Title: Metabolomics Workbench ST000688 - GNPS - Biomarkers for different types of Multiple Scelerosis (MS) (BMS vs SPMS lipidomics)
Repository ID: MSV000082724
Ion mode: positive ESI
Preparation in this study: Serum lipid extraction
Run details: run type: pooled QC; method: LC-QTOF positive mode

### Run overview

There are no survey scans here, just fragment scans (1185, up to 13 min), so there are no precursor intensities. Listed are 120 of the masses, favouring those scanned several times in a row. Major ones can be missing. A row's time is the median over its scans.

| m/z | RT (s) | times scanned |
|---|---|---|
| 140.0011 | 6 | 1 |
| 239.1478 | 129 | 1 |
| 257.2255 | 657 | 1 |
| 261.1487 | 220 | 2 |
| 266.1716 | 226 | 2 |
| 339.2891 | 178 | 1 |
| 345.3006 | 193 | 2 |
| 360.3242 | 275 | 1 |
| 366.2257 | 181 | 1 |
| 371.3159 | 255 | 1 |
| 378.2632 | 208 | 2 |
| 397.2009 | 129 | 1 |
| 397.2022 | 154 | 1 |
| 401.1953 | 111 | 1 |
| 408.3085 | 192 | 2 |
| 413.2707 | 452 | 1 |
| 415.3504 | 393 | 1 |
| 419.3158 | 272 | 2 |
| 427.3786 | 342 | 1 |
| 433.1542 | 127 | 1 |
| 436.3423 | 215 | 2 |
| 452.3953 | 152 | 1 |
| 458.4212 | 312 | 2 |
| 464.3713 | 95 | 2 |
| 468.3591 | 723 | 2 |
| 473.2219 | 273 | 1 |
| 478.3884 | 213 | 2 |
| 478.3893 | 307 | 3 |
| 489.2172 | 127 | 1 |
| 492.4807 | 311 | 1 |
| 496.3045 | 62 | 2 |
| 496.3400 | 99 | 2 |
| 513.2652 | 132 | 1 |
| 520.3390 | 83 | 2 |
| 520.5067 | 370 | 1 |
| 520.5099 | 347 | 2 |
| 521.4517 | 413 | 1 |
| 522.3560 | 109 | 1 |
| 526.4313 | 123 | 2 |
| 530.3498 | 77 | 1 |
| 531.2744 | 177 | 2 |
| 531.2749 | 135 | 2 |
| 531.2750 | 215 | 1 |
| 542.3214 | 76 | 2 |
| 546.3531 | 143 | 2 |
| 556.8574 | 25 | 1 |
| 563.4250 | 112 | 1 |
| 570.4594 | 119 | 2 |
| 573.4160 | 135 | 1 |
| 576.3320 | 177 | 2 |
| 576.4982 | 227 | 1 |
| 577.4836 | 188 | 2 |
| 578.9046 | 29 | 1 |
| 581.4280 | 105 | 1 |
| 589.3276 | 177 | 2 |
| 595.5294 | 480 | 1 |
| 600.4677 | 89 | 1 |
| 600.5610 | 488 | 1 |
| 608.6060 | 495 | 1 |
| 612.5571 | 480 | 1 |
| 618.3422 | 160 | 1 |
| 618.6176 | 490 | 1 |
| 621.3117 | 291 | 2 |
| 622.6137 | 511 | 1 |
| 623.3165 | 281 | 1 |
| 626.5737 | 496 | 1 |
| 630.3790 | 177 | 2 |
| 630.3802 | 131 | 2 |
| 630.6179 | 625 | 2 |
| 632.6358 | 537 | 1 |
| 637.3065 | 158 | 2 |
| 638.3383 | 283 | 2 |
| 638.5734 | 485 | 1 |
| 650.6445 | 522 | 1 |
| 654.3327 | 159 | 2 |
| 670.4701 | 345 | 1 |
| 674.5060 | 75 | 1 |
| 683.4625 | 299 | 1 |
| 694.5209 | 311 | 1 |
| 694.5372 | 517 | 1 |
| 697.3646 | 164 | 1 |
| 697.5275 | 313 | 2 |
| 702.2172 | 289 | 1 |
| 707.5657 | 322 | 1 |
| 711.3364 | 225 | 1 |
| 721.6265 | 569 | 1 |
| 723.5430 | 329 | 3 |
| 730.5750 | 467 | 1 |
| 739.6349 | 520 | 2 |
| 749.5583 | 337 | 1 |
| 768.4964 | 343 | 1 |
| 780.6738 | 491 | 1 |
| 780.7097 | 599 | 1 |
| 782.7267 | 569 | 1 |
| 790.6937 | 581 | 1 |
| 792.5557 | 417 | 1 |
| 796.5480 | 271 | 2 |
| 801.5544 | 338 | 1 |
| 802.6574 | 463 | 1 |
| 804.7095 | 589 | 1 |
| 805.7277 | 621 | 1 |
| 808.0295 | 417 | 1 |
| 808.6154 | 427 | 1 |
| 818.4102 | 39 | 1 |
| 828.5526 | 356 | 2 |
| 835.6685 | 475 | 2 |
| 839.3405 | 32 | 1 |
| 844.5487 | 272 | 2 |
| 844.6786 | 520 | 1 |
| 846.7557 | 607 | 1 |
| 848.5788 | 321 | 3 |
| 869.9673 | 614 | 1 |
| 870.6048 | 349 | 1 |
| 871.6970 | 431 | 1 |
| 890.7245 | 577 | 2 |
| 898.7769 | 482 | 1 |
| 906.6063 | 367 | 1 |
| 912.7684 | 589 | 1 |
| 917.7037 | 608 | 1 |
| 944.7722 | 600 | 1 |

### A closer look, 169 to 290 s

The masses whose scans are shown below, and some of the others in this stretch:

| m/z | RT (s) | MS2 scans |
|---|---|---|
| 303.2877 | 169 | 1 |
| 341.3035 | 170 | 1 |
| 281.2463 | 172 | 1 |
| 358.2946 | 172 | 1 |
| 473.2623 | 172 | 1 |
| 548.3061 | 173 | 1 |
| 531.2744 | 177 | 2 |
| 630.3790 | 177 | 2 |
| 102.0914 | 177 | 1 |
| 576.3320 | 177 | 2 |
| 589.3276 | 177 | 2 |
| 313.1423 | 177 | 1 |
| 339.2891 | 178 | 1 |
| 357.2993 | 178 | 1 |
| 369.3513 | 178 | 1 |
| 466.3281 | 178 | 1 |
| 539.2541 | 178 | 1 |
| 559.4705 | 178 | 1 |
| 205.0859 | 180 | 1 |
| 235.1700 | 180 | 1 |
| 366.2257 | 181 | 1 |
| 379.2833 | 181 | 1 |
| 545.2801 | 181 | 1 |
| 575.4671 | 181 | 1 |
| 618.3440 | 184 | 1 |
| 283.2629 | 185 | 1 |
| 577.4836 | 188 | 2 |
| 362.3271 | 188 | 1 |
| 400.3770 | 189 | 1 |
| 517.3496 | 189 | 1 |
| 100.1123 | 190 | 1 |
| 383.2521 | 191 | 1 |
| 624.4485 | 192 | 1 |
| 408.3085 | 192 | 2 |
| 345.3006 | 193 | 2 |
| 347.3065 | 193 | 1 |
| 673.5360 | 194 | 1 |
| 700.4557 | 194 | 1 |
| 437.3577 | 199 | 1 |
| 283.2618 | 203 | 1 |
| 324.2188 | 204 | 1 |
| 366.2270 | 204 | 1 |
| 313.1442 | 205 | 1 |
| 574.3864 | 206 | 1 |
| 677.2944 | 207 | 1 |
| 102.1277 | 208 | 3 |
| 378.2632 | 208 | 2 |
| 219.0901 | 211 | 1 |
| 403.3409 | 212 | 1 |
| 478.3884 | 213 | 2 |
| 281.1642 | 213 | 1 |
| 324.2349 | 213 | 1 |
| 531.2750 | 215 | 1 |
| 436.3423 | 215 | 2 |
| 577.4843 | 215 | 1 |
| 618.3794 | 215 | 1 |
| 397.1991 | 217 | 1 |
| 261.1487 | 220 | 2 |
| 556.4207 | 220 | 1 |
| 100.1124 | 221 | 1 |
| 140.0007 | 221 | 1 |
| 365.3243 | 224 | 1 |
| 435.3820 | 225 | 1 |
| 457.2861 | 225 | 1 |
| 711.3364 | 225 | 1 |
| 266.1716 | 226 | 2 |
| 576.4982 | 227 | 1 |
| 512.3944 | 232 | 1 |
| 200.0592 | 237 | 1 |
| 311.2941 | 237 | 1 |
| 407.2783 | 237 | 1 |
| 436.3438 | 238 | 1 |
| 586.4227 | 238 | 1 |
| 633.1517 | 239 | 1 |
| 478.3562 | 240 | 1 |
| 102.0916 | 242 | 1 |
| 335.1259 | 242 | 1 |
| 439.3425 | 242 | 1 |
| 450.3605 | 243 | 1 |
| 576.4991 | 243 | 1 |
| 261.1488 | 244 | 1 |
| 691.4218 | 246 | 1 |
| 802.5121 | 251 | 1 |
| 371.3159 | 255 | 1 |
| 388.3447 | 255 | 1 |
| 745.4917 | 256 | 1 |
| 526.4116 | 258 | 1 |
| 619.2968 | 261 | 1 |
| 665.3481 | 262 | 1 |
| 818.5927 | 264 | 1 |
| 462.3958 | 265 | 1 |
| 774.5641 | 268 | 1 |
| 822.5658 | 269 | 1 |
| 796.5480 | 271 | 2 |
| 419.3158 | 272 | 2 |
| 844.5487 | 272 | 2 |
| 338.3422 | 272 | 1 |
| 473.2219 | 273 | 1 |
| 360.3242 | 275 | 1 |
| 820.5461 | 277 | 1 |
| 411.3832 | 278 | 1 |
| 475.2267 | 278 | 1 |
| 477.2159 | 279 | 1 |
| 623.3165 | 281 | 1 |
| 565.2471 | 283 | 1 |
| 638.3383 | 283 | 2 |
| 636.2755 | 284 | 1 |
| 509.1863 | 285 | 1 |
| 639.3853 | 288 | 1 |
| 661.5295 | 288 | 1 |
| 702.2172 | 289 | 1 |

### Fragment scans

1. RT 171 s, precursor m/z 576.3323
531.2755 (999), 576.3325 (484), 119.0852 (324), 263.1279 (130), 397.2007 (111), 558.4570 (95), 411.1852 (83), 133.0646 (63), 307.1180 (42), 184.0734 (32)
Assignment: Precursor loses C2H7N to 531.2755. Low-mass fragments fit 119.0852 C9H11+. Formula candidates: C35H46NO6+ 0.44.

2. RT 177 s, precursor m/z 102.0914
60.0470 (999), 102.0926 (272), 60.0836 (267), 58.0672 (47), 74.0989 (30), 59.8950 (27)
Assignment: Ion formula probably C5H12NO+. Much of the strong signal is not assigned to this ion.

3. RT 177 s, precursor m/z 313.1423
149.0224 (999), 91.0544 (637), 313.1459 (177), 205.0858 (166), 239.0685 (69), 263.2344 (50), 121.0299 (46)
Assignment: Likely Benzyl butyl phthalate, CCCCOC(=O)c1ccccc1C(=O)OCc1ccccc1 or a close isomer (C19H20O4, [M+H]+). Likely class: Benzene and substituted derivatives.
Peak formulas, by exact mass: 91.0544 C7H7+; 149.0224 C8H5O3+; 205.0858 C12H13O3+; 313.1459 C19H21O4+ (precursor)
Possible structures for C19H20O4 [M+H]+ (probability): Benzyl butyl phthalate, CCCCOC(=O)c1ccccc1C(=O)OCc1ccccc1: 0.45; something else: 0.55

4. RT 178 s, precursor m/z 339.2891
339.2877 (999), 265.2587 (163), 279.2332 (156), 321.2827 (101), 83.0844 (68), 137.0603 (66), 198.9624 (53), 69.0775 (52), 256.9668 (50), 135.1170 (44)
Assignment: Ion C21H39O3+, likely [M+H]+ of C21H38O3; structure open.

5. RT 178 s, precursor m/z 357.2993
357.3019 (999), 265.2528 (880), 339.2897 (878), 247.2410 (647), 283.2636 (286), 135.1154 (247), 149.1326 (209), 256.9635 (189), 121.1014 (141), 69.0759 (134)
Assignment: Tentative: MG 18:1 (C21H40O4, [M+H]+).
Peak formulas, by exact mass: 121.1014 C9H13+; 149.1326 C11H17+; 247.2410 C18H31+; 265.2528 C18H33O+ (C3H8O3 lost); 283.2636 C18H35O2+ (C3H6O2 lost); 339.2897 C21H39O3+ (H2O lost); 357.3019 C21H41O4+ (precursor)

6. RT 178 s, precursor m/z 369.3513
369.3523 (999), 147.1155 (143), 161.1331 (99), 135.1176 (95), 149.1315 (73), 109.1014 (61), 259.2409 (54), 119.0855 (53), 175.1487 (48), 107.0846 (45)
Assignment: Composition C27H45+; not identified further. Likely class: Steroids and steroid derivatives.
Peak formulas, by exact mass: 107.0846 C8H11+; 109.1014 C8H13+; 119.0855 C9H11+; 135.1176 C10H15+; 149.1315 C11H17+; 161.1331 C12H17+; 175.1487 C13H19+; 259.2409 C19H31+; 369.3523 C27H45+ (precursor)

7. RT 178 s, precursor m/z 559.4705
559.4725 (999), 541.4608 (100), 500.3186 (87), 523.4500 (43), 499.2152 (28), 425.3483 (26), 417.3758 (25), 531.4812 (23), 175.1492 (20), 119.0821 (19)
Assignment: Ion formula probably C36H63O4+. A better scan would help confirm this.

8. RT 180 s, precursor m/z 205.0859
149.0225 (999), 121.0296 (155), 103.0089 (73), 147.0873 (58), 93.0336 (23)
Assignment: Ion C12H13O3+, likely [M+H]+ of C12H12O3; structure open.
Peak formulas, by exact mass: 149.0225 C8H5O3+ (C4H8 lost)
Possible structures for C12H14O4 [M+H-H2O]+ (probability): Diethyl phthalate, CCOC(=O)c1ccccc1C(=O)OCC: 0.15; something else: 0.85

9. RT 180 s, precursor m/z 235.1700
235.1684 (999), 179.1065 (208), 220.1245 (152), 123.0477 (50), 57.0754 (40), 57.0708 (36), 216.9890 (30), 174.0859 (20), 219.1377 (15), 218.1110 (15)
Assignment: [M+H]+ of C15H22O2; best candidate, uncertain: 3,5-Ditert-butyl-4-hydroxybenzaldehyde, CC(C)(C)c1cc(C=O)cc(C(C)(C)C)c1O.

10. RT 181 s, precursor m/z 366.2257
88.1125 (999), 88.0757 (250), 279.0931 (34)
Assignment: Low-mass fragments fit 88.1125 C5H14N+, 88.0757 C4H10NO+.

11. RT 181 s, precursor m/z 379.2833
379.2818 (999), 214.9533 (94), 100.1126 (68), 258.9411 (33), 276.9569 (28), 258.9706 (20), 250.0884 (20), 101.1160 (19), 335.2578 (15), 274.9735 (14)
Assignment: Composition C21H40NaO4+; not identified further. This ion alone may not settle the call.

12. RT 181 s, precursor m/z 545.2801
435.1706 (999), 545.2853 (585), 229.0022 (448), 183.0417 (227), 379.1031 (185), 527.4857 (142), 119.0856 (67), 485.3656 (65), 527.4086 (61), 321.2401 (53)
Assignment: Low-mass fragments fit 119.0856 C9H11+.

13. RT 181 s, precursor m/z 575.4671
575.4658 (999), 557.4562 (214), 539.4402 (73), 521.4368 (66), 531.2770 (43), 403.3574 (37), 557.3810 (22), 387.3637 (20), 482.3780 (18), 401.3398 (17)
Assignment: Ion C36H63O5+, likely [M+H]+ of C36H62O5; structure open.
Peak formulas, by exact mass: 387.3637 C27H47O+; 401.3398 C27H45O2+; 403.3574 C27H47O2+; 521.4368 C36H57O2+ (3 H2O lost); 557.4562 C36H61O4+ (H2O lost); 575.4658 C36H63O5+ (precursor)

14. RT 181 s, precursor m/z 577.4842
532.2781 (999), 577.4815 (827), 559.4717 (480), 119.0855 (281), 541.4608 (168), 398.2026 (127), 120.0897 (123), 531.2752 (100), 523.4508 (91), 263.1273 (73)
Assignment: Ion formula probably C36H65O5+. A better scan would help confirm this.

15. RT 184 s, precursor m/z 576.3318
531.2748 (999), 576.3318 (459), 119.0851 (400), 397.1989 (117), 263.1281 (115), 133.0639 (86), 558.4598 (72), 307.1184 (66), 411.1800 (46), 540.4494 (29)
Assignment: Precursor loses C2H7N to 531.2748. Low-mass fragments fit 119.0851 C9H11+. Formula candidates: C35H46NO6+ 0.45.

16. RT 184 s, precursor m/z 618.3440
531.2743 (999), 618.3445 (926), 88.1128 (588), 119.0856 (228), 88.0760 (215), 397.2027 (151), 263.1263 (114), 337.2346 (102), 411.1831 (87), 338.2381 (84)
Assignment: Low-mass fragments fit 119.0856 C9H11+, 88.1128 C5H14N+, 88.0760 C4H10NO+.

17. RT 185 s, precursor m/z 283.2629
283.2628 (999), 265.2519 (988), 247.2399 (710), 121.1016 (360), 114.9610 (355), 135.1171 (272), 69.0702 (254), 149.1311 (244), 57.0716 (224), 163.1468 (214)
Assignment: Composition C18H35O2+; not identified further. A better scan would help confirm this.

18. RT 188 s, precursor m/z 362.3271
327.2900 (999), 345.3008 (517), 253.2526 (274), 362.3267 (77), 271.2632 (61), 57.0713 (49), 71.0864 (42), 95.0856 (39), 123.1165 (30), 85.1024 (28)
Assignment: Likely the lipid MG 17:0 (C20H40O4, [M+NH4]+).
Peak formulas, by exact mass: 71.0864 C5H11+; 253.2526 C17H33O+; 271.2632 C17H35O2+ (C3H9NO2 lost); 327.2900 C20H39O3+ (H2O + NH3 lost); 345.3008 C20H41O4+ (NH3 lost); 362.3267 C20H44NO4+ (precursor)

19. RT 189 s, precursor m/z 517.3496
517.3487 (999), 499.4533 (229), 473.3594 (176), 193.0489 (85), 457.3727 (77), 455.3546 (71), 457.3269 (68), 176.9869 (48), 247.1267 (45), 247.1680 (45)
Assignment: Precursor loses CO2 to 473.3594, C2H4O2 to 457.3269.

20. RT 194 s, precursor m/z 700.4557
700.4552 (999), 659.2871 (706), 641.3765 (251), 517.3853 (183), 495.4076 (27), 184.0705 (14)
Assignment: Ion formula probably C35H68NNaO9P+.

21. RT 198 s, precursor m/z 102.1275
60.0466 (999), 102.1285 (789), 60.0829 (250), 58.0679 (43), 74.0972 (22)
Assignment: Ion formula probably C6H16N+.

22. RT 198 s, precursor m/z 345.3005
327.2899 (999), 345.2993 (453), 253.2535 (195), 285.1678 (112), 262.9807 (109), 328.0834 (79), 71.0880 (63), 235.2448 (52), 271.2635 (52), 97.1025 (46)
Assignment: Elutes with scan 18, and together they fit one molecule, C20H40O4, as [M+NH4]+ there and [M+H]+ here. A weak lead: MG 17:0, C20H40O4, [M+H]+. A better scan would help confirm this.
Peak formulas, by exact mass: 253.2535 C17H33O+ (C3H8O3 lost); 271.2635 C17H35O2+ (C3H6O2 lost); 327.2899 C20H39O3+ (H2O lost); 345.2993 C20H41O4+ (precursor)

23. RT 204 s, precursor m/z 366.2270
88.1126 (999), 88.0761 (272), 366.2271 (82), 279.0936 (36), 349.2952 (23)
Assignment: Formula candidates: C20H32NO5+ 0.59. If C20H32NO5+: assigned product ions: 88.1126 C5H14N+, 88.0761 C4H10NO+.

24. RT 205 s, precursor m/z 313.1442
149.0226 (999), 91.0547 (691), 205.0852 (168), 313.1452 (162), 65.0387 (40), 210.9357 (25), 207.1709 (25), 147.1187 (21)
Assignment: Likely Benzyl butyl phthalate, CCCCOC(=O)c1ccccc1C(=O)OCc1ccccc1 or a close isomer (C19H20O4, [M+H]+). Likely class: Benzene and substituted derivatives.
Peak formulas, by exact mass: 91.0547 C7H7+; 149.0226 C8H5O3+; 205.0852 C12H13O3+; 313.1452 C19H21O4+ (precursor)
Possible structures for C19H20O4 [M+H]+ (probability): Benzyl butyl phthalate, CCCCOC(=O)c1ccccc1C(=O)OCc1ccccc1: 0.45; something else: 0.55

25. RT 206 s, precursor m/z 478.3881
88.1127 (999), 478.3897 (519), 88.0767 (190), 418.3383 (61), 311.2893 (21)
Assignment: Composition C29H52NO4+; not identified further. A better scan would help confirm this.
Peak formulas, by exact mass: 88.0767 C4H10NO+; 88.1127 C5H14N+; 478.3897 C29H52NO4+ (precursor)

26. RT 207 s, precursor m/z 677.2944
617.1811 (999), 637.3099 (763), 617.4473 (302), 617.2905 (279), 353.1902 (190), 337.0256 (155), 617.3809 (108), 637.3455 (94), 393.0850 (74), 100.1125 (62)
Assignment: Precursor loses C12H20O10 to 353.1902. Low-mass fragments fit 100.1125 C6H14N+.

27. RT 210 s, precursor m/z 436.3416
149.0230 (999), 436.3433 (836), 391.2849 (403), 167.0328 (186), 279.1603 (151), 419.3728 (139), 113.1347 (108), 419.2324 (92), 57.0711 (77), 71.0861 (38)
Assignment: Ion C26H46NO4+, likely [M+NH4]+ of C26H42O4; structure open. A better scan would help confirm this.
Peak formulas, by exact mass: 149.0230 C8H5O3+; 279.1603 C16H23O4+; 391.2849 C24H39O4+ (C2H7N lost); 436.3433 C26H46NO4+ (precursor)

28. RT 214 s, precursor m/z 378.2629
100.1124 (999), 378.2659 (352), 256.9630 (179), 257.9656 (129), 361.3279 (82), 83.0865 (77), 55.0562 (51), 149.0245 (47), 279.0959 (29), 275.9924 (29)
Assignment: Ion C22H36NO4+, likely [M+H]+ of C22H35NO4; structure open. Likely class: Benzene and substituted derivatives. A better scan would help confirm this.
Peak formulas, by exact mass: 83.0865 C6H11+; 100.1124 C6H14N+; 378.2659 C22H36NO4+ (precursor)
Possible structures for C22H35NO4 [M+H]+ (probability): CCCCCCCCOC(=O)c1ccccc1C(=O)OCCN(CC)CC: 0.12; something else: 0.88

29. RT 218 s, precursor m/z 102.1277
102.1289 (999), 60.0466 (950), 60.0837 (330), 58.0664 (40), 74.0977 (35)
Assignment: Ion formula probably C6H16N+.

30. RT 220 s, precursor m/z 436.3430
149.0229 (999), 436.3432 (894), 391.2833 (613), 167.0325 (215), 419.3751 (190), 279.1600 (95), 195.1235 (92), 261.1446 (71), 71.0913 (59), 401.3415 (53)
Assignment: Ion formula probably C26H46NO4+. The call may need more than this one scan.
Peak formulas, by exact mass: 149.0229 C8H5O3+; 279.1600 C16H23O4+; 391.2833 C24H39O4+ (C2H7N lost); 436.3432 C26H46NO4+ (precursor)

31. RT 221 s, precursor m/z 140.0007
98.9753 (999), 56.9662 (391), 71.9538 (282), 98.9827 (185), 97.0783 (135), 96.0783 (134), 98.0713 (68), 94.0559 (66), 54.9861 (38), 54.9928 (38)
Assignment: Reads as inorganic or metal-containing ion.

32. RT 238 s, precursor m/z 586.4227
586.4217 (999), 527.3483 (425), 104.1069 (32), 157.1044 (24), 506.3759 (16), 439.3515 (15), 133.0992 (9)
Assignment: Likely the lipid LPC O-22:1 (C30H62NO6P, [M+Na]+).
Peak formulas, by exact mass: 104.1069 C5H14NO+; 527.3483 C27H53NaO6P+ (C3H9N lost); 586.4217 C30H62NNaO6P+ (precursor)

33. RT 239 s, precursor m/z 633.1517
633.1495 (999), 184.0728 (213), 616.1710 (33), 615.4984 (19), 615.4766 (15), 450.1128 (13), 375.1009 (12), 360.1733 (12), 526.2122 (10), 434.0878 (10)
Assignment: Formula candidates: C35H25N2O10+ 0.10.

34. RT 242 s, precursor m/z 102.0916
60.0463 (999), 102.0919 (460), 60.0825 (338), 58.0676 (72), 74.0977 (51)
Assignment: Ion formula probably C5H12NO+.

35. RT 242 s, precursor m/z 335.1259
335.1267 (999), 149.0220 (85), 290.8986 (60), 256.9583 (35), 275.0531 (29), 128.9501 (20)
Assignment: Composition C19H20NaO4+; not identified further. This ion alone may not settle the call.

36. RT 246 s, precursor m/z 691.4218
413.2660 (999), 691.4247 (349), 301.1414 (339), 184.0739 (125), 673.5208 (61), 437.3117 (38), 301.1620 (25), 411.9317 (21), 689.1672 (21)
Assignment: Ion C40H60NaO8+, likely [M+Na]+ of C40H60O8; structure open.
Peak formulas, by exact mass: 301.1414 C16H22NaO4+; 413.2660 C24H38NaO4+; 691.4247 C40H60NaO8+ (precursor)

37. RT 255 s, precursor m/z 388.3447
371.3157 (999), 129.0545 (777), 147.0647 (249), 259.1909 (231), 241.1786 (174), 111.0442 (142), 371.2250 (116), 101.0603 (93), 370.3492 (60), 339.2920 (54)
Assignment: Likely Di(2-ethylhexyl) adipate, CCCCC(CC)COC(=O)CCCCC(=O)OCC(CC)CCCC (C22H42O4, [M+NH4]+). Likely class: Fatty Acyls.
Peak formulas, by exact mass: 101.0603 C5H9O2+; 111.0442 C6H7O2+; 129.0545 C6H9O3+; 147.0647 C6H11O4+; 259.1909 C14H27O4+ (piece *OC(=O)CCCCC(=O)OCC(CC)CCCC); 371.3157 C22H43O4+ (NH3 lost)
Possible structures for C22H42O4 [M+NH4]+ (probability): Di(2-ethylhexyl) adipate, CCCCC(CC)COC(=O)CCCCC(=O)OCC(CC)CCCC: 0.84; Dioctyl adipate, CCCCCCCCOC(=O)CCCCC(=O)OCCCCCCCC: 0.07; something else: 0.09

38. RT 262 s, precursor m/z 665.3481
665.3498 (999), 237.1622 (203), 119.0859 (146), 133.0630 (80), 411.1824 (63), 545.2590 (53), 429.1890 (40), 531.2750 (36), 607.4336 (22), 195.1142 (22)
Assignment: Low-mass fragments fit 119.0859 C9H11+.

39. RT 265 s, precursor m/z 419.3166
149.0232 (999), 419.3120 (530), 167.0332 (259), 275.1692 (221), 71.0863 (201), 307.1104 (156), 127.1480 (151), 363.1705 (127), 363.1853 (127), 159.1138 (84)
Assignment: Composition C26H43O4+; not identified further. Likely class: Benzene and substituted derivatives. A better scan would help confirm this.
Peak formulas, by exact mass: 71.0863 C5H11+; 127.1480 C9H19+; 149.0232 C8H5O3+; 167.0332 C8H7O4+; 419.3120 C26H43O4+ (precursor)

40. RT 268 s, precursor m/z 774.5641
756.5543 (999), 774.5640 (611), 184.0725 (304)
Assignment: Likely the lipid PC 34:2;O (C42H80NO9P, [M+H]+).
Peak formulas, by exact mass: 184.0725 C5H15NO4P+; 756.5543 C42H79NO8P+ (H2O lost); 774.5640 C42H81NO9P+ (precursor)

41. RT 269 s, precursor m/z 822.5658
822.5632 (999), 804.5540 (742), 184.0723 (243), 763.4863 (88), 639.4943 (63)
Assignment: Likely the lipid PC 38:6;O (C46H80NO9P, [M+H]+).
Peak formulas, by exact mass: 184.0723 C5H15NO4P+; 639.4943 C34H72O8P+; 804.5540 C46H79NO8P+ (H2O lost); 822.5632 C46H81NO9P+ (precursor)

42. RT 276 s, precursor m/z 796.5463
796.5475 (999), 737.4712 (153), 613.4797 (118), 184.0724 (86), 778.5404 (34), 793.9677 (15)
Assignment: Appears at about the same time as scan 40, and together they fit one molecule, C42H80NO9P, as [M+H]+ there and [M+Na]+ here. Likely the lipid PC 34:2;O (C42H80NO9P, [M+Na]+). A better scan would help confirm this.
Peak formulas, by exact mass: 737.4712 C39H71NaO9P+ (C3H9N lost); 796.5475 C42H80NNaO9P+ (precursor)

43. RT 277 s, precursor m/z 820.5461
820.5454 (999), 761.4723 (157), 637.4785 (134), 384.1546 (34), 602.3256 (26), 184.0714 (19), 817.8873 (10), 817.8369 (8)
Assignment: Ion C44H80NNaO9P+, likely [M+Na]+ of C44H80NO9P; structure open. Likely class: Glycerophospholipids.
Peak formulas, by exact mass: 384.1546 C16H28NNaO6P+; 761.4723 C41H71NaO9P+ (C3H9N lost); 820.5454 C44H80NNaO9P+ (precursor)

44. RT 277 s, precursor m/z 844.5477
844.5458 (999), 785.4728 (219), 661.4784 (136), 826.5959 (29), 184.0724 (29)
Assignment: Elutes with scan 41, and together they fit one molecule, C46H80NO9P, as [M+H]+ there and [M+Na]+ here. Likely the lipid PC 38:6;O (C46H80NO9P, [M+Na]+).
Peak formulas, by exact mass: 785.4728 C43H71NaO9P+ (C3H9N lost); 844.5458 C46H80NNaO9P+ (precursor)

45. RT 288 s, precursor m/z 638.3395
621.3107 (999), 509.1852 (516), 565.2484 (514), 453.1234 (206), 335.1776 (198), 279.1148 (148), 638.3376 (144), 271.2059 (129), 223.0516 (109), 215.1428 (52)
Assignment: Ion formula probably C33H54NO7P2+.
Peak formulas, by exact mass: 215.1428 C15H19O+; 223.0516 C11H12O3P+; 271.2059 C19H27O+; 279.1148 C15H20O3P+; 453.1234 C21H27O7P2+; 509.1852 C25H35O7P2+; 565.2484 C29H43O7P2+ (C4H11N lost); 621.3107 C33H51O7P2+ (NH3 lost); 638.3376 C33H54NO7P2+ (precursor)
Possible structures for C33H50O7P2 [M+NH4]+ (probability): CC(C)(C)c1ccc(OP2OCC3(CO2)COP(=O)(Oc2ccc(C(C)(C)C)cc2C(C)(C)C)OC3)c(C(C)(C)C)c1: 0.39; something else: 0.61

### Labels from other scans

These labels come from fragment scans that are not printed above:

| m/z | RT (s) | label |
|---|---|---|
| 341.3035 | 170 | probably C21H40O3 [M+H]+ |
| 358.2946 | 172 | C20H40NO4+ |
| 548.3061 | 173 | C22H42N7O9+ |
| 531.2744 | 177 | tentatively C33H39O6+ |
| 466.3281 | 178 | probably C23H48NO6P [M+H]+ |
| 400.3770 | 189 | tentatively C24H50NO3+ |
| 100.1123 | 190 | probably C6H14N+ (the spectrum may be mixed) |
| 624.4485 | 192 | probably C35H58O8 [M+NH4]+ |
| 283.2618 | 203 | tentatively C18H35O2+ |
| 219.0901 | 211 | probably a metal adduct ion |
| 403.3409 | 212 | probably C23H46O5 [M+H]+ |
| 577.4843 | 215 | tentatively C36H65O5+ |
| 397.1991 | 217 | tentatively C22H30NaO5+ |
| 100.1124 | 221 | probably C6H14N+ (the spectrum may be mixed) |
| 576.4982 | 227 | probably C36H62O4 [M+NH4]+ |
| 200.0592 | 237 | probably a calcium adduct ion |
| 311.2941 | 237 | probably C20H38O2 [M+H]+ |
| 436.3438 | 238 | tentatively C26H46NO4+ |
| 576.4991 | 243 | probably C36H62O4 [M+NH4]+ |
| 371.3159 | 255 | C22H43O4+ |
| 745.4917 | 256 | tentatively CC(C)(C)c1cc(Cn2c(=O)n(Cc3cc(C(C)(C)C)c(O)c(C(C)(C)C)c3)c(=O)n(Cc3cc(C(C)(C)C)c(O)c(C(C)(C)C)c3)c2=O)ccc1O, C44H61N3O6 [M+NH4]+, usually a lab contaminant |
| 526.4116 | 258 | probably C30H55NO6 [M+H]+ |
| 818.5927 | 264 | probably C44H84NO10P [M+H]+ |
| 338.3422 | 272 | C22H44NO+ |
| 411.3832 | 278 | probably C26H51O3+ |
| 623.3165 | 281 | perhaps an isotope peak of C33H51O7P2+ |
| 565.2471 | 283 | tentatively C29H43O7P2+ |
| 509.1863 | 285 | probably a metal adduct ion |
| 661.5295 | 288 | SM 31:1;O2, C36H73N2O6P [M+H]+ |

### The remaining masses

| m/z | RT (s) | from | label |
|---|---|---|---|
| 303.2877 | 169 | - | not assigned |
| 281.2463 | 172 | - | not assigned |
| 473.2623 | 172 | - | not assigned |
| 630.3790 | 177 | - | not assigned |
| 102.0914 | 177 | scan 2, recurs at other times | tentatively C5H12NO+ (the spectrum may be mixed) (perhaps background, or a peak's tail) |
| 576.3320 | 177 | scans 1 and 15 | not assigned |
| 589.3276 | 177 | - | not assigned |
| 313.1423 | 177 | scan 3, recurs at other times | likely Benzyl butyl phthalate or an isomer, C19H20O4 [M+H]+, usually a lab contaminant (perhaps background, or a peak's tail) |
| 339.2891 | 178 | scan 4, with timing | probably [M+H-H2O]+ of the molecule that gives 357.2993 (tentatively MG 18:1 or an isomer) |
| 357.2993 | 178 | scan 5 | tentatively MG 18:1 or an isomer, C21H40O4 [M+H]+ |
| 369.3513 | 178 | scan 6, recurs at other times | C27H45+ (perhaps background, or a peak's tail) |
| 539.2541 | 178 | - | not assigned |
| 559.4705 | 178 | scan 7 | tentatively C36H63O4+ |
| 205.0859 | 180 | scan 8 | probably C12H12O3 [M+H]+ |
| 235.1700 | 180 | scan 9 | tentatively 3,5-Ditert-butyl-4-hydroxybenzaldehyde, C15H22O2 [M+H]+, usually a lab contaminant |
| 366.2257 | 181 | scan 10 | not assigned |
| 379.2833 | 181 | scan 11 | probably C21H40NaO4+ |
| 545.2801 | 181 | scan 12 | not assigned |
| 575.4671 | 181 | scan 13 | probably C36H62O5 [M+H]+ |
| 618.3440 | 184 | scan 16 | not assigned |
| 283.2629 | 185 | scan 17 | probably C18H35O2+ |
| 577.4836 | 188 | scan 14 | tentatively C36H65O5+ |
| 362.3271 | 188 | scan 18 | likely MG 17:0, C20H40O4 [M+NH4]+ |
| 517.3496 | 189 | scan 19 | not assigned |
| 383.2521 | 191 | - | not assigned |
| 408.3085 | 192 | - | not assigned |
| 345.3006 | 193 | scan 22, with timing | probably [M+H]+ of the molecule that gives 362.3271 (likely MG 17:0) |
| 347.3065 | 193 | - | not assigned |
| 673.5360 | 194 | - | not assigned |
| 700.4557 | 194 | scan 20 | tentatively C35H68NNaO9P+ |
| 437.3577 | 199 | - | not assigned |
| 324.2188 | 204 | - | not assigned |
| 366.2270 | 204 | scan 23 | not assigned |
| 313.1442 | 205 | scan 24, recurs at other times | likely Benzyl butyl phthalate or an isomer, C19H20O4 [M+H]+, usually a lab contaminant (perhaps background, or a peak's tail) |
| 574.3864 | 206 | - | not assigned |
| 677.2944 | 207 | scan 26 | not assigned |
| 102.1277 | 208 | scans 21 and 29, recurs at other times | tentatively C6H16N+ (perhaps background, or a peak's tail) |
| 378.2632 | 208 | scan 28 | probably C22H35NO4 [M+H]+ |
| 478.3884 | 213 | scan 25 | probably C29H52NO4+ |
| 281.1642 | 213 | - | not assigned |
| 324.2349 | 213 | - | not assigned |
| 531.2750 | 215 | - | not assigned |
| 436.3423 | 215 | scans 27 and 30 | probably C26H42O4 [M+NH4]+ |
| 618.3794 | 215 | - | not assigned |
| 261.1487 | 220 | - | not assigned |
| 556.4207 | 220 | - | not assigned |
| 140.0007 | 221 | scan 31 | probably an inorganic or metal-containing ion |
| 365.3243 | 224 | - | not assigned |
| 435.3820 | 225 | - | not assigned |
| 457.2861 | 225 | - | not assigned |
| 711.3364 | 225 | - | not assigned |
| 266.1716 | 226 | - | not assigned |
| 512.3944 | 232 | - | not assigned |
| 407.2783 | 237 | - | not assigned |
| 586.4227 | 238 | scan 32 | likely LPC O-22:1, C30H62NO6P [M+Na]+ |
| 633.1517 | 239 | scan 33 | not assigned |
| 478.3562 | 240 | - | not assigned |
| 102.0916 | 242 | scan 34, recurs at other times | tentatively C5H12NO+ (perhaps background, or a peak's tail) |
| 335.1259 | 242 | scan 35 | probably C19H20NaO4+ |
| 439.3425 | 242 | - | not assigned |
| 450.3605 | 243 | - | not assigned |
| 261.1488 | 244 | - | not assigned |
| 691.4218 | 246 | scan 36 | probably C40H60O8 [M+Na]+ |
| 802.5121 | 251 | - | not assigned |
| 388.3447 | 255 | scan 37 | likely Di(2-ethylhexyl) adipate, C22H42O4 [M+NH4]+, usually a lab contaminant |
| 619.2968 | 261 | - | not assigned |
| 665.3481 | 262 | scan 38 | not assigned |
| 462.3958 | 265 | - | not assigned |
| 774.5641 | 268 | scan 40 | likely PC 34:2;O, C42H80NO9P [M+H]+ |
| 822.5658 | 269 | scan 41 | likely PC 38:6;O, C46H80NO9P [M+H]+ |
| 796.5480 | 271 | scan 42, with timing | probably [M+Na]+ of the molecule that gives 774.5641 (likely PC 34:2;O) |
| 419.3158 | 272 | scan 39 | probably C26H43O4+ |
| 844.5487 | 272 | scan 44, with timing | probably [M+Na]+ of the molecule that gives 822.5658 (likely PC 38:6;O) |
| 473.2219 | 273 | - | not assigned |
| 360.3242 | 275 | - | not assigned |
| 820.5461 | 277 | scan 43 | probably C44H80NO9P [M+Na]+ |
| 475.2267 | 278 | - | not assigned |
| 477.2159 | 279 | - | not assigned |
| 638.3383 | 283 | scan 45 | tentatively C33H54NO7P2+ |
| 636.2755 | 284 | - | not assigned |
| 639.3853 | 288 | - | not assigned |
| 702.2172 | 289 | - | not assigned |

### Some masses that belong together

- At 178 s, 2 masses probably come from one molecule, tentatively MG 18:1 or an isomer (C21H40O4): 357.2993 [M+H]+ and 339.2891 [M+H-H2O]+.
- At 188 s, 2 masses probably come from one molecule, likely MG 17:0 (C20H40O4): 362.3271 [M+NH4]+ and 345.3006 [M+H]+.
- At 268 s, 2 masses probably come from one molecule, likely PC 34:2;O (C42H80NO9P): 774.5641 [M+H]+ and 796.5480 [M+Na]+.
- At 269 s, 2 masses probably come from one molecule, likely PC 38:6;O (C46H80NO9P): 822.5658 [M+H]+ and 844.5487 [M+Na]+.